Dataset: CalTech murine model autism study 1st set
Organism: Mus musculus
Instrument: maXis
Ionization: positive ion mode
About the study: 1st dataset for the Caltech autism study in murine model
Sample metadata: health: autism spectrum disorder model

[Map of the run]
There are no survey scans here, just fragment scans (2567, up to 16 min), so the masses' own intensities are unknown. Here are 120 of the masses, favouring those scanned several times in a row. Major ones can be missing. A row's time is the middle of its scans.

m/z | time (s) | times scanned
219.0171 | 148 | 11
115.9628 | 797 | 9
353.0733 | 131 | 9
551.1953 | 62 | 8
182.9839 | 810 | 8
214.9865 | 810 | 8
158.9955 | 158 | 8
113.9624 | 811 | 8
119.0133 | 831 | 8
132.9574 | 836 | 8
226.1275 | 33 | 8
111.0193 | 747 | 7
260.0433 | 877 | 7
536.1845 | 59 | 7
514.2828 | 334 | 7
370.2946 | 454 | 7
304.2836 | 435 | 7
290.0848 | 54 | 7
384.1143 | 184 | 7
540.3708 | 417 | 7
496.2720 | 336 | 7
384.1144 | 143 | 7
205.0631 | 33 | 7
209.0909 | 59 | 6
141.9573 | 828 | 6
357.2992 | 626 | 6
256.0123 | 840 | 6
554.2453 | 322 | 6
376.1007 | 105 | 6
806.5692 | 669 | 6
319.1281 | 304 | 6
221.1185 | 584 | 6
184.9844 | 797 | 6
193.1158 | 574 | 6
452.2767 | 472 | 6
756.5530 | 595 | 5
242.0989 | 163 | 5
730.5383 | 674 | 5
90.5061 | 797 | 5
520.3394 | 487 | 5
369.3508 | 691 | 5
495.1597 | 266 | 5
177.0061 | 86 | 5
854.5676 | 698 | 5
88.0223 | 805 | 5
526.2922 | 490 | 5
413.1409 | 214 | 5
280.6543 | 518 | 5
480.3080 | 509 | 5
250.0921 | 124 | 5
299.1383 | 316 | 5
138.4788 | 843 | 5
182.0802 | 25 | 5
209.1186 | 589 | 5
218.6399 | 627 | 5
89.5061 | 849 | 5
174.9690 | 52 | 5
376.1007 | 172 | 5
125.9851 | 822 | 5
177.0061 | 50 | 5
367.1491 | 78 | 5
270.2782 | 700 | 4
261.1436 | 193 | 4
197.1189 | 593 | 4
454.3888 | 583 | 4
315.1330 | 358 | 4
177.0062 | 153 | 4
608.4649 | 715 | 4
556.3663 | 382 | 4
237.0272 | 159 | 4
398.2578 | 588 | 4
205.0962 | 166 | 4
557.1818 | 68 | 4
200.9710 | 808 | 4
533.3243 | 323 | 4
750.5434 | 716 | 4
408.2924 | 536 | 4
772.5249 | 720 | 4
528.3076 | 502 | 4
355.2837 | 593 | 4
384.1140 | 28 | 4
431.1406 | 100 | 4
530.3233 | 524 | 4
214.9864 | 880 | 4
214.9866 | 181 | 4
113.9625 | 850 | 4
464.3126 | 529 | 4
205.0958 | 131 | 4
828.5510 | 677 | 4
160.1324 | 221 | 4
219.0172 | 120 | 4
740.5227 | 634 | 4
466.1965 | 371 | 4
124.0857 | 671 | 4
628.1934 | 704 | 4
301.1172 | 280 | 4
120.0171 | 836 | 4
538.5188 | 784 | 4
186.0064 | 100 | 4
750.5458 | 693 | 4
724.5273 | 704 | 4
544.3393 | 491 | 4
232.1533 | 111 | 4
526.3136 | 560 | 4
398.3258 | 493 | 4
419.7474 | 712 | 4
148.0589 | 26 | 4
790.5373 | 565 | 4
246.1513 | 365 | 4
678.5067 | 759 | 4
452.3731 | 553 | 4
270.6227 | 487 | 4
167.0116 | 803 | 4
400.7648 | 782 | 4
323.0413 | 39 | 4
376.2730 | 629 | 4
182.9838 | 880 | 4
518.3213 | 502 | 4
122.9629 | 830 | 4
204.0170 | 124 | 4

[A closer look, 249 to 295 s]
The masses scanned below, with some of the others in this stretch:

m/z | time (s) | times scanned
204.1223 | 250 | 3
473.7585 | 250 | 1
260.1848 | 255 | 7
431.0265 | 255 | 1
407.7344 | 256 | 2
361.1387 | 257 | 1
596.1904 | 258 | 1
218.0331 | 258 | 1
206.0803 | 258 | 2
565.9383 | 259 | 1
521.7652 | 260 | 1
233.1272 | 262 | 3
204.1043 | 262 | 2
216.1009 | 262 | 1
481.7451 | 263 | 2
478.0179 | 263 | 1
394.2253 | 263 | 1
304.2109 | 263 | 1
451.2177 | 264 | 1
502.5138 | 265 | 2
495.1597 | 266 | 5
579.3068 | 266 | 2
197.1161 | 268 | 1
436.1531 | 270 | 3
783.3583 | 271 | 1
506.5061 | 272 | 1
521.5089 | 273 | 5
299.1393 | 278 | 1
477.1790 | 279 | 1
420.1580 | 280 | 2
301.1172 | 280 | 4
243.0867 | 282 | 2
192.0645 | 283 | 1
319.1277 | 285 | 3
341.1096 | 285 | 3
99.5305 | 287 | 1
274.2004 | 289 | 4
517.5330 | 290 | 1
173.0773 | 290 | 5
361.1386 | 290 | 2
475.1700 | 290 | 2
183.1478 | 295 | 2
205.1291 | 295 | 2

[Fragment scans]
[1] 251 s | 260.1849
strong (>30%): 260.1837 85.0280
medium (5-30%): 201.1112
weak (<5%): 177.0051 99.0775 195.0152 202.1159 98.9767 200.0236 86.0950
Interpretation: The ion is C13H26NO4+. Estimated probability 0.99. Likely class: Fatty Acyls.
Annotated peaks:
85.0280 = C4H5O2+
86.0950 = C5H12N+
201.1112 = C10H17O4+
260.1837 = precursor

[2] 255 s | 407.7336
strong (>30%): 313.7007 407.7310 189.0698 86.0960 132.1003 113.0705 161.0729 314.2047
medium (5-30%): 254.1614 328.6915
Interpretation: By mass alone: 113.0705 C5H9N2O+, 86.0960 C5H12N+. Commonly read as 86.0960 (leucine or isoleucine immonium), though other structures fit.

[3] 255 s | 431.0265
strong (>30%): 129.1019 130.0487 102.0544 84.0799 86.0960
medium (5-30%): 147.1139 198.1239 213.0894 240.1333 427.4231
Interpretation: By mass alone: 130.0487 C5H8NO3+, 129.1019 C6H13N2O+, 102.0544 C4H8NO2+, 86.0960 C5H12N+, 84.0799 C5H10N+. Commonly read as 86.0960 (leucine or isoleucine immonium), 84.0799 (lysine or pipecolate immonium), though other structures fit.

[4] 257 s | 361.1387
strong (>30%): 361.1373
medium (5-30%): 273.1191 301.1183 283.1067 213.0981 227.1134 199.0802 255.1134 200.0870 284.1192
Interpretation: Tentative composition C18H21N2O6+. A better scan would help confirm this.

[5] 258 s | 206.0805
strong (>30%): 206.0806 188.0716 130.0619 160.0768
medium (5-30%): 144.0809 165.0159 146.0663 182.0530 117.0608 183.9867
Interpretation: The ion is C11H12NO3+.

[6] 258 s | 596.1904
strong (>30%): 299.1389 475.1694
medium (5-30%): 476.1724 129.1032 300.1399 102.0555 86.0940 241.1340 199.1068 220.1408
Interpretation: No confident match or formula.

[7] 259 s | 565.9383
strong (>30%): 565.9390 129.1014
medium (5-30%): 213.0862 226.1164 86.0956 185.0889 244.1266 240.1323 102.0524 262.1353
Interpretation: By mass alone: 86.0956 C5H12N+. Commonly read as 86.0956 (leucine or isoleucine immonium), though other structures fit.

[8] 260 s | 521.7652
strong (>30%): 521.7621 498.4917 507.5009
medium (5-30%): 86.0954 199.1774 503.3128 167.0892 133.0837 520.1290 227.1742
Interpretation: By mass alone: 86.0954 C5H12N+. Commonly read as 86.0954 (leucine or isoleucine immonium), though other structures fit.

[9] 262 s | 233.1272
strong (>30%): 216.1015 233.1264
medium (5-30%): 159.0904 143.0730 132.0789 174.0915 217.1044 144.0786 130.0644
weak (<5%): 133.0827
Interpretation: C13H16N2O2, seen as [M+H]+. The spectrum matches Tryptophan ethyl ester, CCOC(=O)C(N)Cc1c[nH]c2ccccc12 (MSI level 2). Belongs to Organic acids and derivatives > Carboxylic acids and derivatives.
Annotated peaks:
130.0644 = C9H8N+ indolylmethyl (quinolinium)
132.0789 = C9H10N+
143.0730 = C10H9N+•
159.0904 = C10H11N2+ tryptophan immonium
216.1015 = C13H14NO2+
233.1264 = precursor

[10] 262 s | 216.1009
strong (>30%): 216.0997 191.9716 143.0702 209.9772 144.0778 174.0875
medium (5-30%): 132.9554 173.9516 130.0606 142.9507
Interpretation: Elutes with scan 9, and the two masses fit one molecule, C13H16N2O2, as [M+H]+ there and [M+H-NH3]+ here. So this ion is probably C13H14NO2+.

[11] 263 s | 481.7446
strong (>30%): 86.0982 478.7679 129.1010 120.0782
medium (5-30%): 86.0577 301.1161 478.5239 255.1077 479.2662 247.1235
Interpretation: No annotation.

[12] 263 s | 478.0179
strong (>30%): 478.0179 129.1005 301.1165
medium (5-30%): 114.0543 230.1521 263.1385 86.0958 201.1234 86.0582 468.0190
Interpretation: By mass alone: 114.0543 C5H8NO2+, 86.0958 C5H12N+. Commonly read as 86.0958 (leucine or isoleucine immonium), though other structures fit.

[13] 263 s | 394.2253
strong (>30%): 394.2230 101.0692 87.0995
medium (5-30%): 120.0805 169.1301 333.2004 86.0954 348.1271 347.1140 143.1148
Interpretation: By mass alone: 120.0805 C8H10N+, 101.0692 C4H9N2O+, 86.0954 C5H12N+. Commonly read as 120.0805 (phenylalanine immonium), 86.0954 (leucine or isoleucine immonium), though other structures fit.

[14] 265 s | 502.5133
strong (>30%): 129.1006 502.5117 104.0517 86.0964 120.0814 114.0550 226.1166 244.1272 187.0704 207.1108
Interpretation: By mass alone: 114.0550 C5H8NO2+, 86.0964 C5H12N+. Commonly read as 86.0964 (leucine or isoleucine immonium), though other structures fit.

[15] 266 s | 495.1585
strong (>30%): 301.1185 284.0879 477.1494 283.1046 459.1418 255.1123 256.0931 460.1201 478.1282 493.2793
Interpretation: Neutral losses: NH3 to 478.1282, H2O + NH3 to 460.1201.

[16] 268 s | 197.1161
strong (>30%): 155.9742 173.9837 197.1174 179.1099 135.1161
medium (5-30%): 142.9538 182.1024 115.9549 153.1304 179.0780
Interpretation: The ion is C11H17O3+. A better scan would help confirm this. Much of the strong signal is not assigned to this ion.

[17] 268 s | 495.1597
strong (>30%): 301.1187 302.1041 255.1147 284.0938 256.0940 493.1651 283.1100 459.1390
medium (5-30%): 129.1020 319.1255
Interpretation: Neutral losses: 2 H2O to 459.1390, C6H8O6 to 319.1255. Candidate ion formulas, none certain: C22H27N2O11+ 0.62. The first would be C22H26N2O11 as [M+H]+. Under C22H27N2O11+: peaks explained: 459.1390 C22H23N2O9+, 319.1255 C16H19N2O5+, 302.1041 C9H20NO10+, 301.1187 C21H17O2+, 284.0938 C9H18NO9+, 256.0940 C15H14NO3+, 255.1147 C20H15+, 129.1020 C6H13N2O+.

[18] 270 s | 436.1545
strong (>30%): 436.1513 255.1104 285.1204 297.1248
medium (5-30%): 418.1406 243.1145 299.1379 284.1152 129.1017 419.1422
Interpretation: Neutral losses: H2O to 418.1406.

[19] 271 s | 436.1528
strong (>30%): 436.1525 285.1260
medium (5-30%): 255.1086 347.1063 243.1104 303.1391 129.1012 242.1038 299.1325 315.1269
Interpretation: Candidate ion formulas, none certain: C20H26N3O6S+ 0.28.

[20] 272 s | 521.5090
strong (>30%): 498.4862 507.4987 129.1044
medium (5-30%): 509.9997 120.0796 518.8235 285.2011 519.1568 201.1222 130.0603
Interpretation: By mass alone: 120.0796 C8H10N+. Commonly read as 120.0796 (phenylalanine immonium), though other structures fit.

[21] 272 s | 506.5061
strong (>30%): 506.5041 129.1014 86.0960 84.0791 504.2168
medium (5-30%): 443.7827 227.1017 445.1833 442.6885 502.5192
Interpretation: By mass alone: 86.0960 C5H12N+, 84.0791 C5H10N+. Commonly read as 86.0960 (leucine or isoleucine immonium), 84.0791 (lysine or pipecolate immonium), though other structures fit.

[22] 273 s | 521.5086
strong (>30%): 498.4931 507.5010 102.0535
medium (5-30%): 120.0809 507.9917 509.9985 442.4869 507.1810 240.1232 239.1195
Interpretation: By mass alone: 120.0809 C8H10N+, 102.0535 C4H8NO2+. Commonly read as 120.0809 (phenylalanine immonium), though other structures fit.

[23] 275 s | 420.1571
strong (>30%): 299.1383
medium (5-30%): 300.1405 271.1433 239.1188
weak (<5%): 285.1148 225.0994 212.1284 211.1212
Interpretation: C20H26N3O5S+; most likely C20H25N3O5S as [M+H]+. No structure assigned. Estimated probability 0.76.
Annotated peaks:
239.1188 = C12H19N2OS+
271.1433 = C16H19N2O2+

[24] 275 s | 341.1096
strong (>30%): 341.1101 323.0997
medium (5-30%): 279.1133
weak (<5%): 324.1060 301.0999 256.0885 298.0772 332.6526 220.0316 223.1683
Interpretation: C16H18N2NaO5+; most likely C16H18N2O5 as [M+Na]+. No structure assigned. Another ion of the same compound would help confirm this. Estimated probability 0.79.
Annotated peaks:
323.0997 = C16H16N2NaO4+
341.1101 = precursor

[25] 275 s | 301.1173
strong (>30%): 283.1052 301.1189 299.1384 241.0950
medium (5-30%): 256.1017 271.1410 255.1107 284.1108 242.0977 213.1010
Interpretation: Neutral losses: H2O to 283.1052, CH2O2 to 255.1107, C2H4O2 to 241.0950.

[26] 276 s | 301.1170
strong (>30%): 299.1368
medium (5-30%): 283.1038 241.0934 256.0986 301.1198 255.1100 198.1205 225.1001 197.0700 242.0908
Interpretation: C16H17N2O4+; most likely C16H16N2O4 as [M+H]+. No structure assigned. Much of the strong signal is not assigned to this ion.

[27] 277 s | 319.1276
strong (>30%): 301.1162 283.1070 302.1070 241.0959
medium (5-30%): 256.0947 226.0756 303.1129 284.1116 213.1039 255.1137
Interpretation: Elutes with scan 24, and together they fit one molecule, C16H18N2O5, as [M+Na]+ there and [M+H]+ here. The ion is then C16H19N2O5+.
Annotated peaks:
241.0959 = C14H13N2O2+
256.0947 = C15H14NO3+
283.1070 = C16H15N2O3+
301.1162 = C16H17N2O4+

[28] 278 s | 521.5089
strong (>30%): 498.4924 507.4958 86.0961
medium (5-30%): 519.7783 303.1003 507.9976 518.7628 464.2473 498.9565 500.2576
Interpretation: By mass alone: 86.0961 C5H12N+. Commonly read as 86.0961 (leucine or isoleucine immonium), though other structures fit.

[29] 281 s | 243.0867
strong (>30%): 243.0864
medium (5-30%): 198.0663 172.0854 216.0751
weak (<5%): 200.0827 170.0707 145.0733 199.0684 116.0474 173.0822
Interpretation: Likely lumichrome, Cc1cc2nc3[nH]c(=O)[nH]c(=O)c3nc2cc1C (C12H10N4O2, [M+H]+). Estimated probability 0.84. Likely class: Pteridines and derivatives.
Candidates for C12H10N4O2 [M+H]+, with the chance of each:
lumichrome, Cc1cc2nc3[nH]c(=O)[nH]c(=O)c3nc2cc1C (0.84)
other (0.16)
Annotated peaks:
170.0707 = C10H8N3+
172.0854 = C10H10N3+
198.0663 = C11H8N3O+
216.0751 = C11H10N3O2+
243.0864 = precursor

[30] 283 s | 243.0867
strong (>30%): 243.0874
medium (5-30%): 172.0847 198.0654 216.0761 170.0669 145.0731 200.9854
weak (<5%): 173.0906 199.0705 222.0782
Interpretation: Tentatively lumichrome, Cc1cc2nc3[nH]c(=O)[nH]c(=O)c3nc2cc1C (C12H10N4O2, [M+H]+).

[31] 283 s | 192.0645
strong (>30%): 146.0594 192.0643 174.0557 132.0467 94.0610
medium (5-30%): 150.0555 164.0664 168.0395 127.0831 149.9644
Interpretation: The ion is C10H10NO3+. A better scan would help confirm this.

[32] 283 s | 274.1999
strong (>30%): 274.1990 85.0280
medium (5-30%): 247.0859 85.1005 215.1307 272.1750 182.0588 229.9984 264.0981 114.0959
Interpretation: Tentative composition C14H28NO4+. Estimated probability 0.61.
Annotated peaks:
85.0280 = C4H5O2+
85.1005 = C6H13+
274.1990 = precursor

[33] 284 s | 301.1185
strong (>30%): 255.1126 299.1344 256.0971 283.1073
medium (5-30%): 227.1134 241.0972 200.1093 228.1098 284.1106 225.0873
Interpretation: C16H17N2O4+; most likely C16H16N2O4 as [M+H]+. No structure assigned.

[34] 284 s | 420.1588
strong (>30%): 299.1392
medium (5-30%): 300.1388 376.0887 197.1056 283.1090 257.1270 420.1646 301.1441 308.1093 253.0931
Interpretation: Tentative composition C20H26N3O5S+. A better scan would help confirm this. Estimated probability 0.76.
Annotated peaks:
197.1056 = C13H13N2+
257.1270 = C15H17N2O2+
283.1090 = C13H19N2O3S+
300.1388 = C18H22NOS+
308.1093 = C19H18NOS+

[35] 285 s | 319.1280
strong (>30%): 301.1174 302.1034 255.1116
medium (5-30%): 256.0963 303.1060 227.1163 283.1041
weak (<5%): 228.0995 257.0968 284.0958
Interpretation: Comes out with scan 24, and the two masses fit one molecule, C16H18N2O5, as [M+Na]+ there and [M+H]+ here. The ion is then C16H19N2O5+.
Candidates for C16H18N2O5 [M+H]+, with the chance of each:
C=CC1=C(C)C(=O)NC1(O)C=C1NC(=O)C(CCC(=O)O)=C1C (0.18)
C=CC1=C(C)C(O)(C=C2NC(=O)C(CCC(=O)O)=C2C)NC1=O (0.07)
C=CC1=C(C)C(=O)NC1=CC1(O)NC(=O)C(CCC(=O)O)=C1C (0.06)
C=CC1=C(C)C(=CC2(O)NC(=O)C(CCC(=O)O)=C2C)NC1=O (0.04)
other (0.65)
Annotated peaks:
227.1163 = C14H15N2O+
228.0995 = C14H14NO2+
255.1116 = C15H15N2O2+
256.0963 = C15H14NO3+
283.1041 = C16H15N2O3+
301.1174 = C16H17N2O4+

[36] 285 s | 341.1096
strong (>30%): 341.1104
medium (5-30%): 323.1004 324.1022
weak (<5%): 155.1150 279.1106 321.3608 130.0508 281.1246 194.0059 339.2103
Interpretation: The ion is C16H18N2NaO5+. Another ion of the same compound would help confirm this. Estimated probability 0.97.
Annotated peaks:
130.0508 = C8H6N2+•
279.1106 = C15H16N2NaO2+
323.1004 = C16H16N2NaO4+
341.1104 = precursor

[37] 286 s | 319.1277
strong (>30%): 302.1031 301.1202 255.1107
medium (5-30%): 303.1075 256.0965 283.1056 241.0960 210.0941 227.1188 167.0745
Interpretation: Appears at about the same time as scan 24, and together they fit one molecule, C16H18N2O5, as [M+Na]+ there and [M+H]+ here. So this ion is probably C16H19N2O5+.

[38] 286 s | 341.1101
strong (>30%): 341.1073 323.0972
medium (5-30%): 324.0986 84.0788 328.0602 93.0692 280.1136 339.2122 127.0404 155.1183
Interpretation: The ion is C16H18N2NaO5+. Another ion of the same compound would help confirm this.

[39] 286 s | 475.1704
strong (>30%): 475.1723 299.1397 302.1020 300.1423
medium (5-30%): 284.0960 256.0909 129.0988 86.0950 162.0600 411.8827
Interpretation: Neutral losses: C6H8O6 to 299.1397. By mass alone: 86.0950 C5H12N+.

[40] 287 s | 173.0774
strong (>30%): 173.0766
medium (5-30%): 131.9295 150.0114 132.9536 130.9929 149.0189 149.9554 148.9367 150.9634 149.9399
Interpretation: Tentative composition C6H14NaO4+. Another ion of the same compound would help confirm this.

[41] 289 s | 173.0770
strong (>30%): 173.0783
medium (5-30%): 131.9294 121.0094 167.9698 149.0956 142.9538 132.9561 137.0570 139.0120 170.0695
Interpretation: Not annotated.

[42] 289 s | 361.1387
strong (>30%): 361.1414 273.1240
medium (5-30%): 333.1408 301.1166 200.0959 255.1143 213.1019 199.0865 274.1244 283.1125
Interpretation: Neutral losses: CO to 333.1408, C2H4O2 to 301.1166, C6H10O5 to 199.0865.

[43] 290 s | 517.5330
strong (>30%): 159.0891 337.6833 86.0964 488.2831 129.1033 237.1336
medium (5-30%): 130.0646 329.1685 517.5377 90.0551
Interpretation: By mass alone: 130.0646 C9H8N+, 90.0551 C3H8NO2+, 86.0964 C5H12N+. Commonly read as 130.0646 (indole methylene), 86.0964 (leucine or isoleucine immonium), though other structures fit.

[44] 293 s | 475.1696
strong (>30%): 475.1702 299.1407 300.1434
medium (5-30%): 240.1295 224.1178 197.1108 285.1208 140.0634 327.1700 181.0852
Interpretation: Candidate ion formulas, none certain: C23H27N2O9+ 0.13.

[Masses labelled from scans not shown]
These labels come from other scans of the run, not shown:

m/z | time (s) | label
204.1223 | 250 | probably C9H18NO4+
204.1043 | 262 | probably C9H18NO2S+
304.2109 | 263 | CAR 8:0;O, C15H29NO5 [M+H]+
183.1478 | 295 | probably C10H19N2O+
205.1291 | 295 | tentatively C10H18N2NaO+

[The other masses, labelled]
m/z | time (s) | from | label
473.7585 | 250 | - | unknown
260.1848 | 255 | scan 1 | C13H26NO4+
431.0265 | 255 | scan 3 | unknown
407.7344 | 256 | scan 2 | unknown
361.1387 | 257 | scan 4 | tentatively C18H21N2O6+
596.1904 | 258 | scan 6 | unknown
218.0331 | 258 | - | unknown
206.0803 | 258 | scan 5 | probably C11H12NO3+
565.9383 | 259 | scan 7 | unknown
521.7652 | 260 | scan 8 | unknown
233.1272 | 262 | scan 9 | putatively Tryptophan ethyl ester, C13H16N2O2 [M+H]+
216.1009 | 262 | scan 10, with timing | probably [M+H-NH3]+ of the molecule that gives 233.1272 (putatively Tryptophan ethyl ester)
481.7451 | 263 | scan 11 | unknown
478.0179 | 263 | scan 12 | unknown
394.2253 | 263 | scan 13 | unknown
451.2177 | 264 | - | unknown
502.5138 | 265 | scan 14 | unknown
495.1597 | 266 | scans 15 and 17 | unknown
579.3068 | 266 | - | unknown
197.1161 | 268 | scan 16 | probably C11H17O3+ (the spectrum may be mixed)
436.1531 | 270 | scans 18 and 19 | unknown
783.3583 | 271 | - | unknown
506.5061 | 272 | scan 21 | unknown
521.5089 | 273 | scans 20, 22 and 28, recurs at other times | unknown (perhaps background, or a peak's tail)
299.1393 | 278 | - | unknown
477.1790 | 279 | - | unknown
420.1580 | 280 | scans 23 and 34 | probably C20H25N3O5S [M+H]+
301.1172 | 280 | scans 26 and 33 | probably C16H16N2O4 [M+H]+ (the spectrum may be mixed)
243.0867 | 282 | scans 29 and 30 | likely lumichrome, C12H10N4O2 [M+H]+
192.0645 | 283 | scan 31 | probably C10H10NO3+
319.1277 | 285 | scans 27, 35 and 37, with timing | probably [M+H]+ of the molecule that gives 341.1096 (C16H18N2O5)
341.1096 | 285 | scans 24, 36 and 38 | probably C16H18N2O5 [M+Na]+
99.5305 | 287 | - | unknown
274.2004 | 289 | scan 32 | tentatively C14H28NO4+
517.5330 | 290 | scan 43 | unknown
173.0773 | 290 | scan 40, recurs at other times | tentatively C6H14NaO4+ (perhaps background, or a peak's tail)
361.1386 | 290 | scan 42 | unknown
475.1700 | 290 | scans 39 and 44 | unknown

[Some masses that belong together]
- At 262 s, 2 masses probably come from one molecule, putatively Tryptophan ethyl ester (C13H16N2O2): 233.1272 [M+H]+ and 216.1009 [M+H-NH3]+.
- At 285 s, 2 masses probably come from one molecule, C16H18N2O5: 341.1096 [M+Na]+ and 319.1277 [M+H]+.